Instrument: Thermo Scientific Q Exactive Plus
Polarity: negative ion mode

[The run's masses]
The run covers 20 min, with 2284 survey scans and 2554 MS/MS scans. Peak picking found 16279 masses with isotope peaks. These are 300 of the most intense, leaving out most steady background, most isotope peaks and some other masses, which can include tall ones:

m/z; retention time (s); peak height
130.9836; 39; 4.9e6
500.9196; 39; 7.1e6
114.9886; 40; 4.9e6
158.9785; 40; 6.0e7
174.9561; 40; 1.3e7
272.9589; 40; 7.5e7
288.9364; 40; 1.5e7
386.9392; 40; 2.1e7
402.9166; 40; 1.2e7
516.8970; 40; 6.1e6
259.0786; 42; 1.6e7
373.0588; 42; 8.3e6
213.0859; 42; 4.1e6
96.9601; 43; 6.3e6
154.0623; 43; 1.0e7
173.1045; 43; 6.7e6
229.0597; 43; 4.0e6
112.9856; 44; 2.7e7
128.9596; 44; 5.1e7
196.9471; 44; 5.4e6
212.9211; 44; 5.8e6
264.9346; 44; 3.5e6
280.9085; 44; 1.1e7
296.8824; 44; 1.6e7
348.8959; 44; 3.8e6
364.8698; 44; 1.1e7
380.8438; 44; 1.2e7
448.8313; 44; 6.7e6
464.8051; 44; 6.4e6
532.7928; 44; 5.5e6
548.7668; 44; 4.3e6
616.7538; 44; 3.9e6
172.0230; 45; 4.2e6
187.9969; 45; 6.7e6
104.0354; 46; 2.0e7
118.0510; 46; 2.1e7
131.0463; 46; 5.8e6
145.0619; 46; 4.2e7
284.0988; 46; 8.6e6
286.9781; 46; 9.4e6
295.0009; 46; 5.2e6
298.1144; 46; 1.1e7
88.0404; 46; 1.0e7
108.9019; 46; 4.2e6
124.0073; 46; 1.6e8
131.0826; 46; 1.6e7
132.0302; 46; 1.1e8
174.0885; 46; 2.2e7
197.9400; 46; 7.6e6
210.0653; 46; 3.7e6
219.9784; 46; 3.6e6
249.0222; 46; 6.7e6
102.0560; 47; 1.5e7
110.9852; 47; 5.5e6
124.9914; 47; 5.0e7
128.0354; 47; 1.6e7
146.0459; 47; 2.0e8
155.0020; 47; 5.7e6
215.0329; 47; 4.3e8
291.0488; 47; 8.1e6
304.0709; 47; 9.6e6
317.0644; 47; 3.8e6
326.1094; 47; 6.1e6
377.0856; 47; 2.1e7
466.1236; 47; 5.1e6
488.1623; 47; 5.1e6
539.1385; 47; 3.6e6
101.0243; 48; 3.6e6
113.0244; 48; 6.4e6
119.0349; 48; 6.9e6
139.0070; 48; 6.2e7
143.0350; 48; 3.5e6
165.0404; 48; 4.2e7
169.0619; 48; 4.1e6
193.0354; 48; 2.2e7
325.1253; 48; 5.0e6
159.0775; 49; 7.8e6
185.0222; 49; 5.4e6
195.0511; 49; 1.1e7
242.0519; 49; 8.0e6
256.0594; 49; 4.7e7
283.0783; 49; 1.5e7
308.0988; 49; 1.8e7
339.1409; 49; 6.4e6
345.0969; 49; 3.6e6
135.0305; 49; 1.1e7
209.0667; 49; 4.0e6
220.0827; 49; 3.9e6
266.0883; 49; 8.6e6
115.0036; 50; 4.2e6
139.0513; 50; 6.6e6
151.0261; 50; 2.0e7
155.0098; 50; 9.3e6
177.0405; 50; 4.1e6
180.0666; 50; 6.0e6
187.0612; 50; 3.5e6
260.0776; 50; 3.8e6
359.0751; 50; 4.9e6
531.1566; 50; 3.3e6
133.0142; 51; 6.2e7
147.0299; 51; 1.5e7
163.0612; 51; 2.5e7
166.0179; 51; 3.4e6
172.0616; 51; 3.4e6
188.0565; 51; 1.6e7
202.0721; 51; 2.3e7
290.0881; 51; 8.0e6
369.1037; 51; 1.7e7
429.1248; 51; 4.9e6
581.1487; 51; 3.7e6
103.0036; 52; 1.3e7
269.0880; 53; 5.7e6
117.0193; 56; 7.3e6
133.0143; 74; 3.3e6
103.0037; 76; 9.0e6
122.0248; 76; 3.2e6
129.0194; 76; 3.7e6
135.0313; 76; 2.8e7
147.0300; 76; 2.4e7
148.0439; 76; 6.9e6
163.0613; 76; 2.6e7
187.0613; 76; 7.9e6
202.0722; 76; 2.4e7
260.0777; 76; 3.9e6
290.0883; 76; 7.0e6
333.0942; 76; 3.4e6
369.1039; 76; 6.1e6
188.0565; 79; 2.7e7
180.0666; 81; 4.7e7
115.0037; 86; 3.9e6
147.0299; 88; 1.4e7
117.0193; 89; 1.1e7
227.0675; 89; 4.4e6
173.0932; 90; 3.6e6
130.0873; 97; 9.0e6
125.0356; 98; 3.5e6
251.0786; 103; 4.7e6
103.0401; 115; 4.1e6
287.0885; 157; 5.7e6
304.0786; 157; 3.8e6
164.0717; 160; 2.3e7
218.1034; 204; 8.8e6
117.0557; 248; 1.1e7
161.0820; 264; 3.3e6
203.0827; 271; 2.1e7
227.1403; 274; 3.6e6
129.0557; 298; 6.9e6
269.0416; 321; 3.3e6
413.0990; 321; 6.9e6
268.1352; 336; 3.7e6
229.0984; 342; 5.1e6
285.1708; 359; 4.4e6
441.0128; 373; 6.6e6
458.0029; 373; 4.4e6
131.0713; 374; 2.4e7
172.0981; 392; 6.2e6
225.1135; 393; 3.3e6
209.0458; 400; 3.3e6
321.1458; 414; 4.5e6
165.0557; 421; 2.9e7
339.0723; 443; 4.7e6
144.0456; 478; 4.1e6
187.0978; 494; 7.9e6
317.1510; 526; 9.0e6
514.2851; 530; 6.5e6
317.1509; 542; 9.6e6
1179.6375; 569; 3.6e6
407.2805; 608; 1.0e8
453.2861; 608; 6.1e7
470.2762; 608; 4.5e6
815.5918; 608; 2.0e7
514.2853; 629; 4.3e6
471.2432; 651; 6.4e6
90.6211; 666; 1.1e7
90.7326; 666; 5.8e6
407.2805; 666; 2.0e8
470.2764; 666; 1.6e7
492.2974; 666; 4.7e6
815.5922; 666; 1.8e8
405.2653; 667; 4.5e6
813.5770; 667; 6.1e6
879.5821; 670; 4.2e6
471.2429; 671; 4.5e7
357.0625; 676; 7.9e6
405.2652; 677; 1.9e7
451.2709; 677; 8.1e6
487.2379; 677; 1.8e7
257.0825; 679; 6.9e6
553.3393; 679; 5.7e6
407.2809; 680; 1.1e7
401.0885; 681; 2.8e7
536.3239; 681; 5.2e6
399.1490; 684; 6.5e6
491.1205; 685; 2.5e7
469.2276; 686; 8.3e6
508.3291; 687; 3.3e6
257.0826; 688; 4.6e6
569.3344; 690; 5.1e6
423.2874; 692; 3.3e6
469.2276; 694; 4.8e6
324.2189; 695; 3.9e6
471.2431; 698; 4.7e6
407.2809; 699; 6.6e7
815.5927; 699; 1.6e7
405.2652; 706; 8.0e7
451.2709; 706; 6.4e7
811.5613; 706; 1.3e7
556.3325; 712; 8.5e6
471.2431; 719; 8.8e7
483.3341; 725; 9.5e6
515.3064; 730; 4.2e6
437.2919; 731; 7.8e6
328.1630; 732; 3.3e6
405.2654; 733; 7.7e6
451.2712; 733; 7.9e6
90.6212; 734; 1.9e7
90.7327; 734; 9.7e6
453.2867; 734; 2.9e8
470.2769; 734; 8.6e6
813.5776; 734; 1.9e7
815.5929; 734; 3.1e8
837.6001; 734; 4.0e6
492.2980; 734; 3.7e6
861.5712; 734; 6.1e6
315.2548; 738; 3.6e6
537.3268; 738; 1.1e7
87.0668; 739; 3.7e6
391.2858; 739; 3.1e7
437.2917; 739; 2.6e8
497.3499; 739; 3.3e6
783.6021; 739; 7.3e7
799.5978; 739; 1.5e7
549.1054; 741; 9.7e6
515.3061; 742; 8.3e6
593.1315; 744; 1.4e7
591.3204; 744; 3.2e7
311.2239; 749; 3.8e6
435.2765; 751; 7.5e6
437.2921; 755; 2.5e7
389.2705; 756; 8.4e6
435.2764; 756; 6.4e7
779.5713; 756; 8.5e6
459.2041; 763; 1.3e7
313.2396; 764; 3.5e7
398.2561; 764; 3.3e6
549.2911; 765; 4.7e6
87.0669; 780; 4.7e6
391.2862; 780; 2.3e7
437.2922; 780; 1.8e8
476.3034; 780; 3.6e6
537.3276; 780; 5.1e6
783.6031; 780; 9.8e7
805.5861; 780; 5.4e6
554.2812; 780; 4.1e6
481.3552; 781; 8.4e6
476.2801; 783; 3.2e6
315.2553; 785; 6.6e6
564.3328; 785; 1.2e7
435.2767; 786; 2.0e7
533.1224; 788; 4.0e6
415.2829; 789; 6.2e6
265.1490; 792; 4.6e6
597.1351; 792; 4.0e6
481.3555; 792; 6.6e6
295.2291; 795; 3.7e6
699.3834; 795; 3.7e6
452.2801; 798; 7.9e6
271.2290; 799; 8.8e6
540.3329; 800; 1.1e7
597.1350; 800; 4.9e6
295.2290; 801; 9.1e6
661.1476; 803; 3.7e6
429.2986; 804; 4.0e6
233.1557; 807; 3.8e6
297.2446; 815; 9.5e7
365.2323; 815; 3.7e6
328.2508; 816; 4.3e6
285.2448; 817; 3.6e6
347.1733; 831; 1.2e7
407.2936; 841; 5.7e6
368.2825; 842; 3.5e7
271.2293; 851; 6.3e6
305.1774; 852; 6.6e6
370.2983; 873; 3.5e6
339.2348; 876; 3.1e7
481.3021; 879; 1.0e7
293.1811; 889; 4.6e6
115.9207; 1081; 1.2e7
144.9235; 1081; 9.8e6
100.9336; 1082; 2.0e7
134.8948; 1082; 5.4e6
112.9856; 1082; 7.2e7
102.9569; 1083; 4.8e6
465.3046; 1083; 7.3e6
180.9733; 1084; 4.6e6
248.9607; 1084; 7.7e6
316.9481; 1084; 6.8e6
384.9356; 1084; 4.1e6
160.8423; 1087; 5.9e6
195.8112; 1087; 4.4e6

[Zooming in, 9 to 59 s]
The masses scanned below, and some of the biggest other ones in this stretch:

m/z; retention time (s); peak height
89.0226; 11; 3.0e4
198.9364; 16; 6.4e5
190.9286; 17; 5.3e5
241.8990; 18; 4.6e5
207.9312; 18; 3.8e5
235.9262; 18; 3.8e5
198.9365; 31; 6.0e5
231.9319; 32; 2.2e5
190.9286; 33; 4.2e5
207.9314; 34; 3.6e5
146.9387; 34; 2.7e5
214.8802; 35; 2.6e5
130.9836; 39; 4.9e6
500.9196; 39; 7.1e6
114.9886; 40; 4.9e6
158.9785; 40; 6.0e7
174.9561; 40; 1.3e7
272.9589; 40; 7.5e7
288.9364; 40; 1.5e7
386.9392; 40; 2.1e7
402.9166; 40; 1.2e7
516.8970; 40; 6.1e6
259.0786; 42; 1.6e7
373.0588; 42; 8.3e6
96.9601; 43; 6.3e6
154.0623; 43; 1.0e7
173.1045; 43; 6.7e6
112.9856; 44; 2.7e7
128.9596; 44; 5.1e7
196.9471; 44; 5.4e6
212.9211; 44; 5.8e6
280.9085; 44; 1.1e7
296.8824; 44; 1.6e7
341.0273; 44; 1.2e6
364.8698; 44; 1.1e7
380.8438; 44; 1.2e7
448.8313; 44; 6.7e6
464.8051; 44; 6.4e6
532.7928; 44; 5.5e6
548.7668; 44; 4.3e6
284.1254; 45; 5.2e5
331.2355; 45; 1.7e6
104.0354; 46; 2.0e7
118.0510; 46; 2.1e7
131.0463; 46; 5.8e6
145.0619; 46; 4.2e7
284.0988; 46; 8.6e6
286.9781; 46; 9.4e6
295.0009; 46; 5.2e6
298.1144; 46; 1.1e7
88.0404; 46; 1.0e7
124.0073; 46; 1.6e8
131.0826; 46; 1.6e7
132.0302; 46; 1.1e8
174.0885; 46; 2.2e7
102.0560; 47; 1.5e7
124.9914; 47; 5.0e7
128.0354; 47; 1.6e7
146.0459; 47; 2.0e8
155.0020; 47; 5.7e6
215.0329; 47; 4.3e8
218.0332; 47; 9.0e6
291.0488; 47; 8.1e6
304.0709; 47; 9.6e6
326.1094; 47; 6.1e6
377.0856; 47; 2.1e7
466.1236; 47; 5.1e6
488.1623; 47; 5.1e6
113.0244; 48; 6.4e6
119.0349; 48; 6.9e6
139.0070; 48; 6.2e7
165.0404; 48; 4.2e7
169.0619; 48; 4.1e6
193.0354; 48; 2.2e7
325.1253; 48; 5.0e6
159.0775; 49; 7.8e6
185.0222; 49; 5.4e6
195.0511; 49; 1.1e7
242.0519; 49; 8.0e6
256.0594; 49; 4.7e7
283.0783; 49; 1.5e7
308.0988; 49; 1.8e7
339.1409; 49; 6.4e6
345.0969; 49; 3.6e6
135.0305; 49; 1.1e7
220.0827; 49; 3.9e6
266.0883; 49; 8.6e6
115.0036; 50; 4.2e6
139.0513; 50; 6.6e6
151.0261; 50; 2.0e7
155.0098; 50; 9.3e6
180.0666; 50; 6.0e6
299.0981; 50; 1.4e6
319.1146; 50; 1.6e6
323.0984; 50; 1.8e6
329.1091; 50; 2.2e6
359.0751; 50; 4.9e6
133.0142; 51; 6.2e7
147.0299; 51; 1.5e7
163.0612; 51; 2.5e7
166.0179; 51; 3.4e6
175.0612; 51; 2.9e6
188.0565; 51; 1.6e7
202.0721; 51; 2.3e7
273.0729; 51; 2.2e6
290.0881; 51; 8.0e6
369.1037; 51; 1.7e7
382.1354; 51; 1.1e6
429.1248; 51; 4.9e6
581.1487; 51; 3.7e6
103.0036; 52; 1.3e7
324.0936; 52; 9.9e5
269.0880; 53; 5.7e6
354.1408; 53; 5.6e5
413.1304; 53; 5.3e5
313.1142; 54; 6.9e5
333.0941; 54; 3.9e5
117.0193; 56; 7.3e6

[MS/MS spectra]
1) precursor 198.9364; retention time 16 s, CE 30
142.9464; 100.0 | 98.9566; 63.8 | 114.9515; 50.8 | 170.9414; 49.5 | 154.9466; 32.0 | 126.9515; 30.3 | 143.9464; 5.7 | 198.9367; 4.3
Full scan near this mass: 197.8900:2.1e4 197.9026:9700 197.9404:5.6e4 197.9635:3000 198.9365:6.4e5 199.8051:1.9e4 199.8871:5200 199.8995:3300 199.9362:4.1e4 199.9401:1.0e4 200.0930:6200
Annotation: Reads as inorganic or metal-containing ion.

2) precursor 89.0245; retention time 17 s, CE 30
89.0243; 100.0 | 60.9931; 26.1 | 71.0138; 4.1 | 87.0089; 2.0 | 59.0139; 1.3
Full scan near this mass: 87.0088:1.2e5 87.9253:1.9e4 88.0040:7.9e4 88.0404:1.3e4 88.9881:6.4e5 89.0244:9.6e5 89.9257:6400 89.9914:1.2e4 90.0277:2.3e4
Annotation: Likely Dihydroxyacetone, O=C(CO)CO or a close isomer (C3H6O3, [M-H]-).
Ranked candidates for C3H6O3 [M-H]-: Dihydroxyacetone, O=C(CO)CO 26%; Lactic acid, CC(O)C(=O)O 15%; 3-hydroxypropionic acid, O=C(O)CCO 7%; not listed 52%
Peak formulas, by exact mass: m/z 89.0243 C3H5O3- precursor; m/z 71.0138 C3H3O2- (H2O lost); m/z 60.9931 CHO3- (C2H4 lost); m/z 59.0139 C2H3O2- (CH2O lost)

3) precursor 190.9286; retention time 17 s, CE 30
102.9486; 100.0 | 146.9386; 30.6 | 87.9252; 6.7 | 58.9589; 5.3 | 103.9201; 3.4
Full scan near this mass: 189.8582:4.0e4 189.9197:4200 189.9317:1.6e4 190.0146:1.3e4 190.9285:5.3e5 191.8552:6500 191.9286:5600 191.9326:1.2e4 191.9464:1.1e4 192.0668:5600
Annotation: Reads as inorganic or metal-containing ion.

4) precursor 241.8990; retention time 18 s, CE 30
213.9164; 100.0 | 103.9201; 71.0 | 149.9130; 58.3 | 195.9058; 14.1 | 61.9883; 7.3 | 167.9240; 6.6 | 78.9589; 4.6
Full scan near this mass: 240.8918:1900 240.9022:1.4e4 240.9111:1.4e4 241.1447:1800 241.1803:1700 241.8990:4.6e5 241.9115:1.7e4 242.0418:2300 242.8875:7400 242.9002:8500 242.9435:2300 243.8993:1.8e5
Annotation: Reads as inorganic or metal-containing ion.

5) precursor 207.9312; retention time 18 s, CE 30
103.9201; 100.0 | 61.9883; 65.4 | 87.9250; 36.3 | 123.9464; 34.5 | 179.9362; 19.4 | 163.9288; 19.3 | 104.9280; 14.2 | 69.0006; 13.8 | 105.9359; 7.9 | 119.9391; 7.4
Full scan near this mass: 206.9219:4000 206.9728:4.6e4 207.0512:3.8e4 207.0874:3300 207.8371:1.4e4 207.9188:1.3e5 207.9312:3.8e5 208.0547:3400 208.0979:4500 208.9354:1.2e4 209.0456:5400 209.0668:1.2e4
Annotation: Reads as inorganic or metal-containing ion.

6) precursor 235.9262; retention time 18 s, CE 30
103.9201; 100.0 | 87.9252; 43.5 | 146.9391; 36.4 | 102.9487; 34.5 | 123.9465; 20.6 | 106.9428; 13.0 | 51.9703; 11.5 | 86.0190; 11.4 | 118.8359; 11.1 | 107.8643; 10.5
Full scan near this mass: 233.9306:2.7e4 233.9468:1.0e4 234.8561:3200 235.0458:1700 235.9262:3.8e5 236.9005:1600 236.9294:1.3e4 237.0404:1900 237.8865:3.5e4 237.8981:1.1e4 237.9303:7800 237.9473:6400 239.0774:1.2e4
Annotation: Reads as inorganic or metal-containing ion.

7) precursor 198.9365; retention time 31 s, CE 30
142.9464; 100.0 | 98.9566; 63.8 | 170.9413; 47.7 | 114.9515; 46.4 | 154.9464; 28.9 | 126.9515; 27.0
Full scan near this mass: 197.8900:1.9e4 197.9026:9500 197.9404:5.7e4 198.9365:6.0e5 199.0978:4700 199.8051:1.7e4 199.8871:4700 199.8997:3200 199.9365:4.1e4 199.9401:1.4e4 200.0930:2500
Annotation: Reads as inorganic or metal-containing ion.

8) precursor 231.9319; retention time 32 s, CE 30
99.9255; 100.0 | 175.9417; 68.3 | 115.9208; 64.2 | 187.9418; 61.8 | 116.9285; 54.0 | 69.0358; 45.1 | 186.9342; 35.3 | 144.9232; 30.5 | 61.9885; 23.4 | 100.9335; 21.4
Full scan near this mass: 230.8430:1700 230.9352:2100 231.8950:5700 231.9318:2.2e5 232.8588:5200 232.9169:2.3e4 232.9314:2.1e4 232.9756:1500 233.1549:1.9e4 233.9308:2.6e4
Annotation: Reads as inorganic or metal-containing ion.

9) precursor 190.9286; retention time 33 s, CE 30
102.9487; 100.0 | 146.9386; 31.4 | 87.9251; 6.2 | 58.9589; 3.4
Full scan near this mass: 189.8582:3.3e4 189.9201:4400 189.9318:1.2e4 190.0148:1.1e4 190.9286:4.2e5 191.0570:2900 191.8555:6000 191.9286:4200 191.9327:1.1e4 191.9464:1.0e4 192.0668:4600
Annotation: Reads as inorganic or metal-containing ion.

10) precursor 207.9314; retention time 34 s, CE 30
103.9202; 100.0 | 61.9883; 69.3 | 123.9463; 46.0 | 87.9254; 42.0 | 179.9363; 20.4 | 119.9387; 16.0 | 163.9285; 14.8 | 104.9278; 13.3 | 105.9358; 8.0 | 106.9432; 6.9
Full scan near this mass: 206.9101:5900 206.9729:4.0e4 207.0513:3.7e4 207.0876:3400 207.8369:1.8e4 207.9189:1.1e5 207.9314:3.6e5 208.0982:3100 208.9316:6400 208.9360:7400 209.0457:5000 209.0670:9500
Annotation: Reads as inorganic or metal-containing ion.

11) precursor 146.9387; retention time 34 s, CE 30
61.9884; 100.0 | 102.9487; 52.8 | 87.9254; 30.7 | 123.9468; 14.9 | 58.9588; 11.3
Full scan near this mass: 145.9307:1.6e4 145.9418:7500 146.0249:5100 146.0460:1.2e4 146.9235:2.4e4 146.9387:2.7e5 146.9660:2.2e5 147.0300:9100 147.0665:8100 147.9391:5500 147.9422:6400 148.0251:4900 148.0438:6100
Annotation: Reads as inorganic or metal-containing ion.

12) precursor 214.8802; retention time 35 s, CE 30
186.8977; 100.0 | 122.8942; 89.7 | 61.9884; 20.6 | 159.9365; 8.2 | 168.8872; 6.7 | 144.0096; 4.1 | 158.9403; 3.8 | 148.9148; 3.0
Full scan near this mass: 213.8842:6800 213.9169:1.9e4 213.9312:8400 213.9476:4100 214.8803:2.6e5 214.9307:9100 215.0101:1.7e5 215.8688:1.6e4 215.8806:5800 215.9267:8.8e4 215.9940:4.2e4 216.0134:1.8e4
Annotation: Reads as inorganic or metal-containing ion.

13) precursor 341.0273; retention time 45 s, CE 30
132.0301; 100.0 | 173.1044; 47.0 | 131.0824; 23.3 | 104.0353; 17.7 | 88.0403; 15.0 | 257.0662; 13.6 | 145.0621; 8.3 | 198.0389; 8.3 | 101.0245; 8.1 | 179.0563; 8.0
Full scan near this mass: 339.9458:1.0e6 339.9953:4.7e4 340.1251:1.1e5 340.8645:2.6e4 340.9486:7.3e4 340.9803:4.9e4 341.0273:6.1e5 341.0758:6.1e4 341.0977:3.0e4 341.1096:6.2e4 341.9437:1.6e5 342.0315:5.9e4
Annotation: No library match. No formula scored well.

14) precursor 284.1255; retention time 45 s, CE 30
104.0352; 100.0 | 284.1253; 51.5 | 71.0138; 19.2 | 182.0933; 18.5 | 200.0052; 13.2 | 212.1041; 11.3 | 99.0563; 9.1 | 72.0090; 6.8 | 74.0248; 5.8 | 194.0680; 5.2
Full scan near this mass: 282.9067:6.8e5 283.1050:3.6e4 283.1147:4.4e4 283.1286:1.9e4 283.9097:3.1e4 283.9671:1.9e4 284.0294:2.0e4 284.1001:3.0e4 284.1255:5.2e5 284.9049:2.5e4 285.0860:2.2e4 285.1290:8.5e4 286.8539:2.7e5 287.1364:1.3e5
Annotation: Ion formula probably C12H18N3O5-. Another ion of the same compound would help confirm this.
Peak formulas, by exact mass: m/z 284.1253 C12H18N3O5- precursor; m/z 212.1041 C9H14N3O3- (C3H4O2 lost); m/z 182.0933 C8H12N3O2-; m/z 104.0352 C3H6NO3-; m/z 99.0563 C4H7N2O-; m/z 74.0248 C2H4NO2-; m/z 72.0090 C2H2NO2-; m/z 71.0138 C3H3O2-

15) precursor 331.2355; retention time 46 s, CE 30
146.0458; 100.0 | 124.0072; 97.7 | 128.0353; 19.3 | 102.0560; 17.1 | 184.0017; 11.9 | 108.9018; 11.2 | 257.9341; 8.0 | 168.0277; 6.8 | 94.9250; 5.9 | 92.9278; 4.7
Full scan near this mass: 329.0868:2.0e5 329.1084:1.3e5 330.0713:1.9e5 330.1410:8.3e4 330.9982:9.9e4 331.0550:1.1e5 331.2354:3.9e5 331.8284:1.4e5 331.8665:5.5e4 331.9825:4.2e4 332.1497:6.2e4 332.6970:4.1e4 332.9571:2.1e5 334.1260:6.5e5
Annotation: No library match. No formula scored well. The spectrum may be mixed.

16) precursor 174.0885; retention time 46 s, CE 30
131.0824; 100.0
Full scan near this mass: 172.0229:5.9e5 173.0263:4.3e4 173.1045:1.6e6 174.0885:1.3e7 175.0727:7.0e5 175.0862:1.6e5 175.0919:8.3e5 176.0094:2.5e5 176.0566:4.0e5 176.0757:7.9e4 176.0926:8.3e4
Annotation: Likely Citrulline, NC(=O)NCCCC(N)C(=O)O (C6H13N3O3, [M-H]-). Class: Carboxylic acids and derivatives.
Ranked candidates for C6H13N3O3 [M-H]-: Citrulline, NC(=O)NCCCC(N)C(=O)O 75%; not listed 25%
Peak formulas, by exact mass: m/z 131.0824 C5H11N2O2- (HNCO lost)

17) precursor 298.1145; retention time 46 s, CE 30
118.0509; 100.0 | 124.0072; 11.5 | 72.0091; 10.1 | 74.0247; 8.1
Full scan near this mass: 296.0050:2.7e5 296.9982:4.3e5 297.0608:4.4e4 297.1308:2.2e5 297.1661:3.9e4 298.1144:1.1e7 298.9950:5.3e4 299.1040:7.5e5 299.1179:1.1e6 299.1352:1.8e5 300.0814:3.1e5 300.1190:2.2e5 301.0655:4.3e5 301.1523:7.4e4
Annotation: Likely formula C9H19NO7 ([M+HCOO]-, ion C10H20NO9-).
Ranked candidates for C9H19NO7 [M+HCOO]-: CC(O)C(N)C(=O)OCC(O)C(O)C(O)CO (in silico) 16%; not listed 84%
Peak formulas, by exact mass: m/z 118.0509 C4H8NO3-; m/z 74.0247 C2H4NO2-; m/z 72.0091 C2H2NO2-

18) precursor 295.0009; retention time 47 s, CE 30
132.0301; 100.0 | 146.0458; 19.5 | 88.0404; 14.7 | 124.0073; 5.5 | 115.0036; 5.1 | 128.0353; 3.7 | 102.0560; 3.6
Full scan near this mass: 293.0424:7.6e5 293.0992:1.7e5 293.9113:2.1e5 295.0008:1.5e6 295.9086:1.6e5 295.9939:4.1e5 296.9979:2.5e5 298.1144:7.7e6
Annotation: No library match. Tentative formulas, best first: C6H9N4O6P2-, score 0.33.

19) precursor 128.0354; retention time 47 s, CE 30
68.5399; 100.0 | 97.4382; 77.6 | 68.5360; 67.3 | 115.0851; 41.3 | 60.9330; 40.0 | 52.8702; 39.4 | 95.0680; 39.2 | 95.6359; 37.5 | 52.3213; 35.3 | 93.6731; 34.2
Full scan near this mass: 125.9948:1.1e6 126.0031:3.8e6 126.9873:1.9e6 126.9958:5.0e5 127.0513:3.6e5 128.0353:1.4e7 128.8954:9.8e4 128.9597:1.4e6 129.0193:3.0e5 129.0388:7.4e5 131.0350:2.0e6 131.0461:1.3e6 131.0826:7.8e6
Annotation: The ion is C5H6NO3-. May be an in-source fragment. Some main peaks are unassigned, so the spectrum may be mixed.

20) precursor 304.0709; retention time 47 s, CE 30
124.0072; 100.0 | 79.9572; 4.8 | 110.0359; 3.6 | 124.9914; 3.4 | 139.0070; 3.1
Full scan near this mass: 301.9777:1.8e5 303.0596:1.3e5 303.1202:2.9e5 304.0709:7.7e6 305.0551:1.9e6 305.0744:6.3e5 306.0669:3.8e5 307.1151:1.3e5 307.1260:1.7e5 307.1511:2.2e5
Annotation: Ion formula probably C8H18NO9S-. Another ion of the same compound would help confirm this.
Peak formulas, by exact mass: m/z 124.0072 C2H6NO3S-

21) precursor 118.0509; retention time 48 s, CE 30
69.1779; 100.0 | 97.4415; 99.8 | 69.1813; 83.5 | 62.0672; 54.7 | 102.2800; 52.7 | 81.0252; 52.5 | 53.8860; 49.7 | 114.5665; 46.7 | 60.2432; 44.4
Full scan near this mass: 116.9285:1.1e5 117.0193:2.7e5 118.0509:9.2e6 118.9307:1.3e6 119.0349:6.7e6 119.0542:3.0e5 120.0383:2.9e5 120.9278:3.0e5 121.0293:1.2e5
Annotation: The ion is C4H8NO3-. This scan alone may not settle the call. Some main peaks are unassigned, so the spectrum may be mixed.

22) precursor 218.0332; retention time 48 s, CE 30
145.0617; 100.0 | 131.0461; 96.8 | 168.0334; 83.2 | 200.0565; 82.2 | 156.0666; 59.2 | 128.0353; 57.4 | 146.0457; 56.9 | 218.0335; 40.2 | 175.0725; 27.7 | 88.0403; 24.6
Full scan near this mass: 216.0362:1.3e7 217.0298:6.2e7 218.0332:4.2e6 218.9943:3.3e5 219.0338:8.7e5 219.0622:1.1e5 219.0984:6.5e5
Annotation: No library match. No formula scored well.

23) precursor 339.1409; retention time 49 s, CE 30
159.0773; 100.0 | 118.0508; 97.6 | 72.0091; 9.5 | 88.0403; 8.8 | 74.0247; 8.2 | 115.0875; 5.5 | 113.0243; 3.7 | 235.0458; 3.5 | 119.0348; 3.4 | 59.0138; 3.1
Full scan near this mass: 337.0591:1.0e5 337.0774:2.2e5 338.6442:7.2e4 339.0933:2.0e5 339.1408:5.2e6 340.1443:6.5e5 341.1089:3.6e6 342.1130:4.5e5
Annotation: Ion formula probably C12H23N2O9-.
Ranked candidates for C12H24N2O9 [M-H]-: lactosediamine, NC(C=O)C(O)C(OC1OC(CO)C(O)C(O)C1N)C(O)CO 10%; NCC1OC(OC2C(CO)OC(O)C(O)C2O)C(N)C(O)C1O 8%; NCC1OC(OCC2OC(O)C(O)C(O)C2O)C(N)C(O)C1O 7%; NCC1OC(OC2C(O)C(O)C(O)C(O)C2O)C(N)C(O)C1O 5%; NCC1OC(OC2OC(CN)C(O)C(O)C2O)C(O)C(O)C1O 5%; not listed 65%
Peak formulas, by exact mass: m/z 159.0773 C6H11N2O3-; m/z 118.0508 C4H8NO3-; m/z 115.0875 C5H11N2O-; m/z 88.0403 C3H6NO2-; m/z 74.0247 C2H4NO2-; m/z 72.0091 C2H2NO2-

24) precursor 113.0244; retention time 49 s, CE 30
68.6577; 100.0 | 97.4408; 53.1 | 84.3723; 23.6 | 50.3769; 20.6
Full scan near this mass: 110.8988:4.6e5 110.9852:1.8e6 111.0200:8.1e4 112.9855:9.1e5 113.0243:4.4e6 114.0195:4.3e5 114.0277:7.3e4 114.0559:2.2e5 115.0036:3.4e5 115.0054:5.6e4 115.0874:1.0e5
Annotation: The ion is C5H5O3-. May be an in-source fragment. Some main peaks are unassigned, so the spectrum may be mixed.

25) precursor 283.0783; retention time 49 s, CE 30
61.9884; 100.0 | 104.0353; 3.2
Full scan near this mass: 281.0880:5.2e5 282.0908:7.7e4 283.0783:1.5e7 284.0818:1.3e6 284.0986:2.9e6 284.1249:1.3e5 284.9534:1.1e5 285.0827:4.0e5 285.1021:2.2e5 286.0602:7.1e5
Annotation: Ion formula probably C8H15N2O9-. This scan alone may not settle the call.

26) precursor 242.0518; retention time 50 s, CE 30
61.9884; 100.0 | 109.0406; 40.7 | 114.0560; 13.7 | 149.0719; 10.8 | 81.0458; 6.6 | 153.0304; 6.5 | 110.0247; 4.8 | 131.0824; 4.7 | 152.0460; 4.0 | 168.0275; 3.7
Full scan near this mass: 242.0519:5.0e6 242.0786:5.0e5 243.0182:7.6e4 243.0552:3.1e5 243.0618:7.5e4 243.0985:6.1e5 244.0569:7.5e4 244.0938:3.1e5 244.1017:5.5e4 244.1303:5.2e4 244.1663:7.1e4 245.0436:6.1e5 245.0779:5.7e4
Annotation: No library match. No formula scored well. Precursor loses C6H12O6 to 61.9884.

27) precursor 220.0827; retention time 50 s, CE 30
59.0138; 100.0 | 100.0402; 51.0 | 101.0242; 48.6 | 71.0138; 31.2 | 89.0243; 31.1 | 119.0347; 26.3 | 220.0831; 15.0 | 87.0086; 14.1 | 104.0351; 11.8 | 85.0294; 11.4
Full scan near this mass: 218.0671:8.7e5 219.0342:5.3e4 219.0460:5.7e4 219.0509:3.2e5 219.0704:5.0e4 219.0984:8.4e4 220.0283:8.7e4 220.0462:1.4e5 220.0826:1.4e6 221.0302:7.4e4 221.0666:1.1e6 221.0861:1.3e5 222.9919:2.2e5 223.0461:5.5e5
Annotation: [M-H]- of C8H15NO6. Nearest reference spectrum N-acetylglucosamine, CC(O)=NC1C(O)OC(CO)C(O)C1O; the fit is partial, so an isomer is as likely. Alternative with the same formula: N-Acetyl-D-Mannosamine (CC(O)=NC(C=O)C(O)C(O)C(O)CO). Class: Organic oxygen compounds / Organooxygen compounds.
Peak formulas, by exact mass: m/z 220.0831 C8H14NO6- precursor; m/z 119.0347 C4H7O4-; m/z 101.0242 C4H5O3-; m/z 100.0402 C4H6NO2-; m/z 89.0243 C3H5O3-; m/z 71.0138 C3H3O2-; m/z 59.0138 C2H3O2-

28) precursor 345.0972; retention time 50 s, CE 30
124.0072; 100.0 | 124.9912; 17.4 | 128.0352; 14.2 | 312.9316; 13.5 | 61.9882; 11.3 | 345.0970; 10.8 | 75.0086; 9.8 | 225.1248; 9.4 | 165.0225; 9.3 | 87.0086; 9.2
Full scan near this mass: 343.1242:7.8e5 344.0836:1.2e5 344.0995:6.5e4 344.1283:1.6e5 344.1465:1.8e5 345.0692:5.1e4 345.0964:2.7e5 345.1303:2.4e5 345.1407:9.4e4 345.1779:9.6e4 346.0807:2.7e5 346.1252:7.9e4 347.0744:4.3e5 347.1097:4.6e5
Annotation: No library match. No formula scored well. The spectrum may be mixed.

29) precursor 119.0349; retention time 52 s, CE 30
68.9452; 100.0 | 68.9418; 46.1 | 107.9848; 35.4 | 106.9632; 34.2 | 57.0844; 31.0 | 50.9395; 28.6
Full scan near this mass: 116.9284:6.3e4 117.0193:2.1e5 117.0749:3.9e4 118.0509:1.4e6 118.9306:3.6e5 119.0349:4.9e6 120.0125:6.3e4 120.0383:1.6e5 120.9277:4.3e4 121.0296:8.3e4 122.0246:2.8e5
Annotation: Ion formula probably C4H7O4-. Some main peaks are unassigned, so the spectrum may be mixed.

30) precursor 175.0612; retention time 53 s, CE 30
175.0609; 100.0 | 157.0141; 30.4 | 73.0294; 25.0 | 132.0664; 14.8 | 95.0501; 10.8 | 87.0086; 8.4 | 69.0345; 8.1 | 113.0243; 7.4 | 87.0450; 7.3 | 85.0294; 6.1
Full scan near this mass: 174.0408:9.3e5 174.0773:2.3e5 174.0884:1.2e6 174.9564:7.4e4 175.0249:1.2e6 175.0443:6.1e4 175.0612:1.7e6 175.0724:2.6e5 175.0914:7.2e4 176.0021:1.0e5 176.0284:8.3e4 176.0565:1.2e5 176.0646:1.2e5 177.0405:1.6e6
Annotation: The ion is C7H11O5-. The spectrum may be mixed.
Peak formulas, by exact mass: m/z 175.0609 C7H11O5- precursor; m/z 113.0243 C5H5O3- (C2H6O2 lost); m/z 95.0501 C6H7O- (CH4O4 lost); m/z 87.0450 C4H7O2- (C3H4O3 lost); m/z 87.0086 C3H3O3- (C4H8O2 lost); m/z 85.0294 C4H5O2- (C3H6O3 lost); m/z 73.0294 C3H5O2-; m/z 69.0345 C4H5O-

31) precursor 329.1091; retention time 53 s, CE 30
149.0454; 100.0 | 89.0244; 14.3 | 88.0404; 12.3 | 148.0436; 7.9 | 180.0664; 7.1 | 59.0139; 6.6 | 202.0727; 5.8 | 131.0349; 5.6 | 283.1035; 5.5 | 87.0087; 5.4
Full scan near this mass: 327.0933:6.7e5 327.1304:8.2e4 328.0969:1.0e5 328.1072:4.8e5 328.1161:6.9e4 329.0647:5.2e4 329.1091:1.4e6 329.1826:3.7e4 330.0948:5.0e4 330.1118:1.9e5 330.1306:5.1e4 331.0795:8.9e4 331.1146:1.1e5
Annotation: Ion formula probably C11H21O11-.
Peak formulas, by exact mass: m/z 283.1035 C10H19O9- (CH2O2 lost); m/z 149.0454 C5H9O5-; m/z 131.0349 C5H7O4-; m/z 89.0244 C3H5O3-; m/z 87.0087 C3H3O3-; m/z 59.0139 C2H3O2-

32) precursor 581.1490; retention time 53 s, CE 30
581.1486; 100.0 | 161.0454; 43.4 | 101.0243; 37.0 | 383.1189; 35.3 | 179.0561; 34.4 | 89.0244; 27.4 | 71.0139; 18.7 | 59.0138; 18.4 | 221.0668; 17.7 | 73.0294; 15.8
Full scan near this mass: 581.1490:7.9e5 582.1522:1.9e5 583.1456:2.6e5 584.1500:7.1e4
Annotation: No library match. Tentative formulas, best first: C20H34ClO17-, score 0.44; C26H29O15-, score 0.20.

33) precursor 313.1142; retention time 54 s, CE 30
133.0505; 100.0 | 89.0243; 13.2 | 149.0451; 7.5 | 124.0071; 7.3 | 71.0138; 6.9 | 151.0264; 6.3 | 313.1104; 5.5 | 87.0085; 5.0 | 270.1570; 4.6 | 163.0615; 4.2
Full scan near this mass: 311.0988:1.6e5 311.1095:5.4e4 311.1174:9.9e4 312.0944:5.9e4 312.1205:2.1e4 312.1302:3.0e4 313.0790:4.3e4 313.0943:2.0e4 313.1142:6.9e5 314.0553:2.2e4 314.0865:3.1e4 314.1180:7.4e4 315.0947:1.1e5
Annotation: Ion formula probably C11H21O10-.
Peak formulas, by exact mass: m/z 313.1104 C11H21O10- precursor; m/z 163.0615 C6H11O5-; m/z 149.0451 C5H9O5-; m/z 133.0505 C5H9O4-; m/z 89.0243 C3H5O3-; m/z 87.0085 C3H3O3-; m/z 71.0138 C3H3O2-

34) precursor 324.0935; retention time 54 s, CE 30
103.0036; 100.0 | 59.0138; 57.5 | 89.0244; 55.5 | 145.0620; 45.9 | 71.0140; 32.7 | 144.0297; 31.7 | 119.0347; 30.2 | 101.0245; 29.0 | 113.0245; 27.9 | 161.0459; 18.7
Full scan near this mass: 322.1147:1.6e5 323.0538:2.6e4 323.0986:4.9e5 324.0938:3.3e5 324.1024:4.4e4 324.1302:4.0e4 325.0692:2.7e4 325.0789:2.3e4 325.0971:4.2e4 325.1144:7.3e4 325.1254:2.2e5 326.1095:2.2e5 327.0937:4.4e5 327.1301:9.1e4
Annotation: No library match. No formula scored well. Precursor loses C6H12O6 to 144.0297.

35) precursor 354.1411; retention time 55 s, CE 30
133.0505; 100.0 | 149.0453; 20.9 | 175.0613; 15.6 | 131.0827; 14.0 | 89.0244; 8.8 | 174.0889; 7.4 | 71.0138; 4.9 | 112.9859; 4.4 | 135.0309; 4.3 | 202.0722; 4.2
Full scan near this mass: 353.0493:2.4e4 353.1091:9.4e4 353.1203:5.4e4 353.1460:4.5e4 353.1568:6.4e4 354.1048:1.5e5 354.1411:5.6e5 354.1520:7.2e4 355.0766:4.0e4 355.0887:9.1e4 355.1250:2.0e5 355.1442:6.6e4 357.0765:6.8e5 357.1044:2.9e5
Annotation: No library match. No formula scored well.

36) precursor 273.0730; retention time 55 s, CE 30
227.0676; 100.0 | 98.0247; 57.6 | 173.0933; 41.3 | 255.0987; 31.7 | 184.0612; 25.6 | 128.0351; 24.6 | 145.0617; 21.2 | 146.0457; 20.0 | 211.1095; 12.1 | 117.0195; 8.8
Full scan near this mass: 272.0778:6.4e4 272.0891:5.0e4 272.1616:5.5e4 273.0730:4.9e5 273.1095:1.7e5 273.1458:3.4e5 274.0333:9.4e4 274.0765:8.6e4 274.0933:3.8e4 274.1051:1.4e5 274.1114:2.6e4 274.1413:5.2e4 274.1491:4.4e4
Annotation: Ion formula probably C10H13N2O7-. The spectrum may be mixed.
Peak formulas, by exact mass: m/z 227.0676 C9H11N2O5- (CH2O2 lost); m/z 184.0612 C8H10NO4- (C2H3NO3 lost); m/z 173.0933 C7H13N2O3- (C3O4 lost); m/z 146.0457 C5H8NO4-; m/z 145.0617 C5H9N2O3-; m/z 128.0351 C5H6NO3-; m/z 117.0195 C4H5O4-; m/z 98.0247 C4H4NO2-

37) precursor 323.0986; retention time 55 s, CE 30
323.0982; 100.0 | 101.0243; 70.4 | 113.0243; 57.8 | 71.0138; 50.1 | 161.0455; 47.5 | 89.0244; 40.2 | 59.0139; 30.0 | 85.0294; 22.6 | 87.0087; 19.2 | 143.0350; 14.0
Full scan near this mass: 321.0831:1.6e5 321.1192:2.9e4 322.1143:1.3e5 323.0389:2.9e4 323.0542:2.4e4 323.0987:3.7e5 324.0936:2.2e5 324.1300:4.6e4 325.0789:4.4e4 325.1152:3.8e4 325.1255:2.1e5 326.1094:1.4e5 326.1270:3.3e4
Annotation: The ion is C12H19O10-.
Peak formulas, by exact mass: m/z 323.0982 C12H19O10- precursor; m/z 161.0455 C6H9O5-; m/z 143.0350 C6H7O4-; m/z 113.0243 C5H5O3-; m/z 101.0243 C4H5O3-; m/z 89.0244 C3H5O3-; m/z 87.0087 C3H3O3-; m/z 85.0294 C4H5O2-; m/z 71.0138 C3H3O2-; m/z 59.0139 C2H3O2-

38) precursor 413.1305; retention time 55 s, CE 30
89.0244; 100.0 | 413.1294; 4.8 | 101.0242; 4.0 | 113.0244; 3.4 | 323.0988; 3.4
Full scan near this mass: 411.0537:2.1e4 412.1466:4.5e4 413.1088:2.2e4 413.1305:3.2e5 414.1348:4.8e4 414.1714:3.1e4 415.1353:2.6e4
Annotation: The ion is C15H25O13-. Class: Organooxygen compounds.
Peak formulas, by exact mass: m/z 413.1294 C15H25O13- precursor; m/z 101.0242 C4H5O3-; m/z 89.0244 C3H5O3-

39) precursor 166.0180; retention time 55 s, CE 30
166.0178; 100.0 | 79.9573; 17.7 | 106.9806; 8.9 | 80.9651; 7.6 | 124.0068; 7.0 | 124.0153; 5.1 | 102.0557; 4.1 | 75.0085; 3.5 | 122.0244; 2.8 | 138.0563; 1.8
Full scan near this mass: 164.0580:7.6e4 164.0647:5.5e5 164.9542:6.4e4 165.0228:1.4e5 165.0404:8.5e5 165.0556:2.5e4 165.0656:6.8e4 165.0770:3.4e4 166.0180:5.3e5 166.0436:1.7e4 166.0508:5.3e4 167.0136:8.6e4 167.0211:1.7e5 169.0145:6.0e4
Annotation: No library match. No formula scored well. Precursor loses C2H2O to 124.0068.

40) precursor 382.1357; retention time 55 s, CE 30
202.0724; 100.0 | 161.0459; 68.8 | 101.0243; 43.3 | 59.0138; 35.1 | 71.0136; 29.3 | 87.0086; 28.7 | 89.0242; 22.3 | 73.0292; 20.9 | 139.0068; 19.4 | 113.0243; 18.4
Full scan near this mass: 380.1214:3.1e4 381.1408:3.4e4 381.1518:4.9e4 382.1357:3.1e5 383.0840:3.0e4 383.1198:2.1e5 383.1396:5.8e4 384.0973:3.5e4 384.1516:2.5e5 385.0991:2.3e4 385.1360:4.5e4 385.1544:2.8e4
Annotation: Likely Glycan Lacto-N-biose, CC(=O)NC1C(O)OC(CO)C(O)C1OC1OC(CO)C(O)C(O)C1O or a close isomer (C14H25NO11, [M-H]-).
Ranked candidates for C14H25NO11 [M-H]-: Glycan Lacto-N-biose, CC(=O)NC1C(O)OC(CO)C(O)C1OC1OC(CO)C(O)C(O)C1O 28%; GlcNAcbeta1-3Galbeta, CC(=O)NC1C(OC2C(O)C(O)OC(CO)C2O)OC(CO)C(O)C1O 15%; Gal.beta.1-4GlcNAc, CC(=O)NC1C(O)OC(CO)C(OC2OC(CO)C(O)C(O)C2O)C1O 12%; beta-GalNAc-(1->4)-Gal, CC(=O)NC1C(OC2C(CO)OC(O)C(O)C2O)OC(CO)C(O)C1O 9%; beta-GalpNAc-(1->2)-Galp, CC(=O)NC1C(OC2C(O)OC(CO)C(O)C2O)OC(CO)C(O)C1O 8%; not listed 28%
Peak formulas, by exact mass: m/z 202.0724 C8H12NO5-; m/z 161.0459 C6H9O5-; m/z 113.0243 C5H5O3-; m/z 101.0243 C4H5O3-; m/z 89.0242 C3H5O3-; m/z 87.0086 C3H3O3-; m/z 73.0292 C3H5O2-; m/z 71.0136 C3H3O2-; m/z 59.0138 C2H3O2-

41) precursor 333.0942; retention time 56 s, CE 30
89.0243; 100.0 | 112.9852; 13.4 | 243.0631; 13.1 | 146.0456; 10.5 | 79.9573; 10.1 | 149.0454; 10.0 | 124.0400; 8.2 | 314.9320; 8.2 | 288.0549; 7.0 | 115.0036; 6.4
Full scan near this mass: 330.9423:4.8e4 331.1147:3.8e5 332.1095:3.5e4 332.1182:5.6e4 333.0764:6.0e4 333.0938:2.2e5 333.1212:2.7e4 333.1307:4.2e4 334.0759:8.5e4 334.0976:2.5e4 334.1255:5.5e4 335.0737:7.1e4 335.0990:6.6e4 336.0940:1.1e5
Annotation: The ion is C10H22O10P-. This scan alone may not settle the call.
Peak formulas, by exact mass: m/z 243.0631 C7H16O7P- (C3H6O3 lost); m/z 149.0454 C5H9O5-; m/z 115.0036 C4H3O4-; m/z 89.0243 C3H5O3-

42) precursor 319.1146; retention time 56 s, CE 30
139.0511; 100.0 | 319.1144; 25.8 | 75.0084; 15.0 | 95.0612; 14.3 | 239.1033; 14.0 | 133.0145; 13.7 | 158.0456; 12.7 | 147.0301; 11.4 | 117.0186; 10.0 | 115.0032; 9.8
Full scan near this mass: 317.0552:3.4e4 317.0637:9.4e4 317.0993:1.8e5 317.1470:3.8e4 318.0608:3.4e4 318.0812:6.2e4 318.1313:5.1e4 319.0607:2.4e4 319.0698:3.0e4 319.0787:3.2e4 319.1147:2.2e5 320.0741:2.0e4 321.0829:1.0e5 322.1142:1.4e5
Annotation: Ion formula probably C12H19N2O8-.
Peak formulas, by exact mass: m/z 319.1144 C12H19N2O8- precursor; m/z 239.1033 C11H15N2O4- (CH4O4 lost); m/z 158.0456 C6H8NO4-; m/z 147.0301 C5H7O5-; m/z 139.0511 C6H7N2O2-; m/z 133.0145 C4H5O5-; m/z 117.0186 C4H5O4-; m/z 115.0032 C4H3O4-; m/z 95.0612 C5H7N2-; m/z 75.0084 C2H3O3-

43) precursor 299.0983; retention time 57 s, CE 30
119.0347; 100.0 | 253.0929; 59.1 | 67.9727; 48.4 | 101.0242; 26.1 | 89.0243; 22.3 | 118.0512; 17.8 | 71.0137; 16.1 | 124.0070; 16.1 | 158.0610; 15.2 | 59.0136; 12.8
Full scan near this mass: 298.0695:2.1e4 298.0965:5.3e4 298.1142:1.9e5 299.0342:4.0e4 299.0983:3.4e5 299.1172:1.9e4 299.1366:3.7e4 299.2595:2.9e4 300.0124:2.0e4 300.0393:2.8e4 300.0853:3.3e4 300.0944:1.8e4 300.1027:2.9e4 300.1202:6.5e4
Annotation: The ion is C10H19O10-.
Peak formulas, by exact mass: m/z 253.0929 C9H17O8- (CH2O2 lost); m/z 119.0347 C4H7O4-; m/z 101.0242 C4H5O3-; m/z 89.0243 C3H5O3-; m/z 71.0137 C3H3O2-; m/z 59.0136 C2H3O2-

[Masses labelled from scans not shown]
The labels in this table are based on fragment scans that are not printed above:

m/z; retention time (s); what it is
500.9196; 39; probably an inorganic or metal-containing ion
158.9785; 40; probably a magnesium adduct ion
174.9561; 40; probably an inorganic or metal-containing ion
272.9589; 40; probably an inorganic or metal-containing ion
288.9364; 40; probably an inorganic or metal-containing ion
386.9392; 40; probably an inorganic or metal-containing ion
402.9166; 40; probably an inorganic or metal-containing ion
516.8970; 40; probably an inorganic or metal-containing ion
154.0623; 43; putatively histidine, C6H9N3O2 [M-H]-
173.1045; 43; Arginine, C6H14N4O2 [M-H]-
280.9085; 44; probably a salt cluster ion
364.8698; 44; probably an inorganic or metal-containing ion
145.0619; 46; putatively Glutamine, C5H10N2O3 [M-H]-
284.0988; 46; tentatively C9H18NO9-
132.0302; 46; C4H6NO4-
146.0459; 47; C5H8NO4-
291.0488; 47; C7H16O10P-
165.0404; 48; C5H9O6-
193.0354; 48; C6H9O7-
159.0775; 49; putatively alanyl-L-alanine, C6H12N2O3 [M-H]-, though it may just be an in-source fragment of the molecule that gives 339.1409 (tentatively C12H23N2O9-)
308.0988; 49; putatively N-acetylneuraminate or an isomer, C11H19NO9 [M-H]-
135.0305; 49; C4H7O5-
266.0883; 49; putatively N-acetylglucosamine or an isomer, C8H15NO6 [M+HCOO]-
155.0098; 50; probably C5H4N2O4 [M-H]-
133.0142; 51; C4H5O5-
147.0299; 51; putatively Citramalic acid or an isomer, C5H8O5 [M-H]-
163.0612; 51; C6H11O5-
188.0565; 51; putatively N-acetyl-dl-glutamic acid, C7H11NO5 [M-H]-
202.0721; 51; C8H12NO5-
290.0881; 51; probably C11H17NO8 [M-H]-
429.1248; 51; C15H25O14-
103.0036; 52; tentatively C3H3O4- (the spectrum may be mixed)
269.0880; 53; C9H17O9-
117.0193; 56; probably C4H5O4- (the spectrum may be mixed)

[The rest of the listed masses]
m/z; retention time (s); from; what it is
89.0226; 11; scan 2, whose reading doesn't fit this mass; no label
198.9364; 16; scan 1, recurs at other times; probably an inorganic or metal-containing ion (perhaps background, or a peak's tail)
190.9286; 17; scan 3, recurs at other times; probably an inorganic or metal-containing ion (perhaps background, or a peak's tail)
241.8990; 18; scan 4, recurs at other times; probably an inorganic or metal-containing ion (perhaps background, or a peak's tail)
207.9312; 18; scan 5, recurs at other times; probably an inorganic or metal-containing ion (perhaps background, or a peak's tail)
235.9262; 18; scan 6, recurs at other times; probably an inorganic or metal-containing ion (perhaps background, or a peak's tail)
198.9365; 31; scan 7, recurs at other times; probably an inorganic or metal-containing ion (perhaps background, or a peak's tail)
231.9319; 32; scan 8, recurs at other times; probably an inorganic or metal-containing ion (perhaps background, or a peak's tail)
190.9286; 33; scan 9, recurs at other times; probably an inorganic or metal-containing ion (perhaps background, or a peak's tail)
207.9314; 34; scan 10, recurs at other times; probably an inorganic or metal-containing ion (perhaps background, or a peak's tail)
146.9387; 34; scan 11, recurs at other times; probably an inorganic or metal-containing ion (perhaps background, or a peak's tail)
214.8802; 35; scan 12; probably an inorganic or metal-containing ion
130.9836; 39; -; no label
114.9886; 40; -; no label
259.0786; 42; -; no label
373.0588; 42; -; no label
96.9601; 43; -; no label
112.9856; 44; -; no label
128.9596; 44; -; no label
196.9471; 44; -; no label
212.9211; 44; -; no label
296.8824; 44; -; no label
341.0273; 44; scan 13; no label
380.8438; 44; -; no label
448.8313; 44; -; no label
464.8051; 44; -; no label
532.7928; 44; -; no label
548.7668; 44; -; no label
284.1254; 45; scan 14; tentatively C12H18N3O5-
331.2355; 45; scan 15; no label
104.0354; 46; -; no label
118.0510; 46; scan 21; probably C4H8NO3- (the spectrum may be mixed)
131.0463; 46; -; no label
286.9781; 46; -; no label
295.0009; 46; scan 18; no label
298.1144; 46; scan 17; probably C9H19NO7 [M+HCOO]-
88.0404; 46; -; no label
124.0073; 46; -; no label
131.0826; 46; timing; probably an in-source fragment of the molecule that gives 174.0885 (likely Citrulline)
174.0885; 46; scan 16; likely Citrulline, C6H13N3O3 [M-H]-
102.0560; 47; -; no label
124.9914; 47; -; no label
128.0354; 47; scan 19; probably C5H6NO3- (the spectrum may be mixed)
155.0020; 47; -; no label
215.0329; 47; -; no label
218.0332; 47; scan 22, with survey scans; probably an isotope peak of 215.0329
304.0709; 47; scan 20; tentatively C8H18NO9S-
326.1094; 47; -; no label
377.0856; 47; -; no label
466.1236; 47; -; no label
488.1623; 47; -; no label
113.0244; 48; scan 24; probably C5H5O3- (the spectrum may be mixed)
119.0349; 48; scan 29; tentatively C4H7O4- (the spectrum may be mixed)
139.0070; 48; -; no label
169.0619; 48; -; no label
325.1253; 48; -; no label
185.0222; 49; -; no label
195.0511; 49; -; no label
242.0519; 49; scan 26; no label
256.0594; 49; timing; probably [M+Cl]- of the molecule that gives 266.0883 (putatively N-acetylglucosamine or an isomer)
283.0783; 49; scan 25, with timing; probably [M+NO3]- of the molecule that gives 266.0883 (putatively N-acetylglucosamine or an isomer)
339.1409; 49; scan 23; tentatively C12H23N2O9-
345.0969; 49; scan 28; no label
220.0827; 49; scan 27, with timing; probably [M-H]- of the molecule that gives 266.0883 (putatively N-acetylglucosamine or an isomer)
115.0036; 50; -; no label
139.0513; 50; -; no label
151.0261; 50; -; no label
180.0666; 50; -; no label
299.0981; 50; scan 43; C10H19O10-
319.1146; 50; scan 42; tentatively C12H19N2O8-
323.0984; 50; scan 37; C12H19O10-, which with 369.1037 and 359.0751 fits [M-H]- of C12H20O10
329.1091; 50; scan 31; tentatively C11H21O11-
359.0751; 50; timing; probably [M+Cl]- of the molecule that gives 323.0984 (C12H20O10)
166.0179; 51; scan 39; no label
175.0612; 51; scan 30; C7H11O5- (the spectrum may be mixed)
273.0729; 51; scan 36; tentatively C10H13N2O7- (the spectrum may be mixed)
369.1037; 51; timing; probably [M+HCOO]- of the molecule that gives 323.0984 (C12H20O10)
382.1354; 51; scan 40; likely Glycan Lacto-N-biose or an isomer, C14H25NO11 [M-H]-
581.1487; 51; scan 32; no label
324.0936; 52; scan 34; no label
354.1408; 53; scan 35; no label
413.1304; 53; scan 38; C15H25O13-
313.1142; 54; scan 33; tentatively C11H21O10-
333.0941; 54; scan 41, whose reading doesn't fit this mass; no label

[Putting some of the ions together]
- At 46 s, 2 masses probably come from one molecule, likely Citrulline (C6H13N3O3): 174.0885 [M-H]- and 131.0826 fragment.
- At 49 s, 4 masses probably come from one molecule, putatively N-acetylglucosamine or an isomer (C8H15NO6): 266.0883 [M+HCOO]-, 220.0827 [M-H]-, 256.0594 [M+Cl]- and 283.0783 [M+NO3]-.
- At 50 s, 3 masses probably come from one molecule, C12H20O10: 323.0984 [M-H]-, 369.1037 [M+HCOO]- and 359.0751 [M+Cl]-.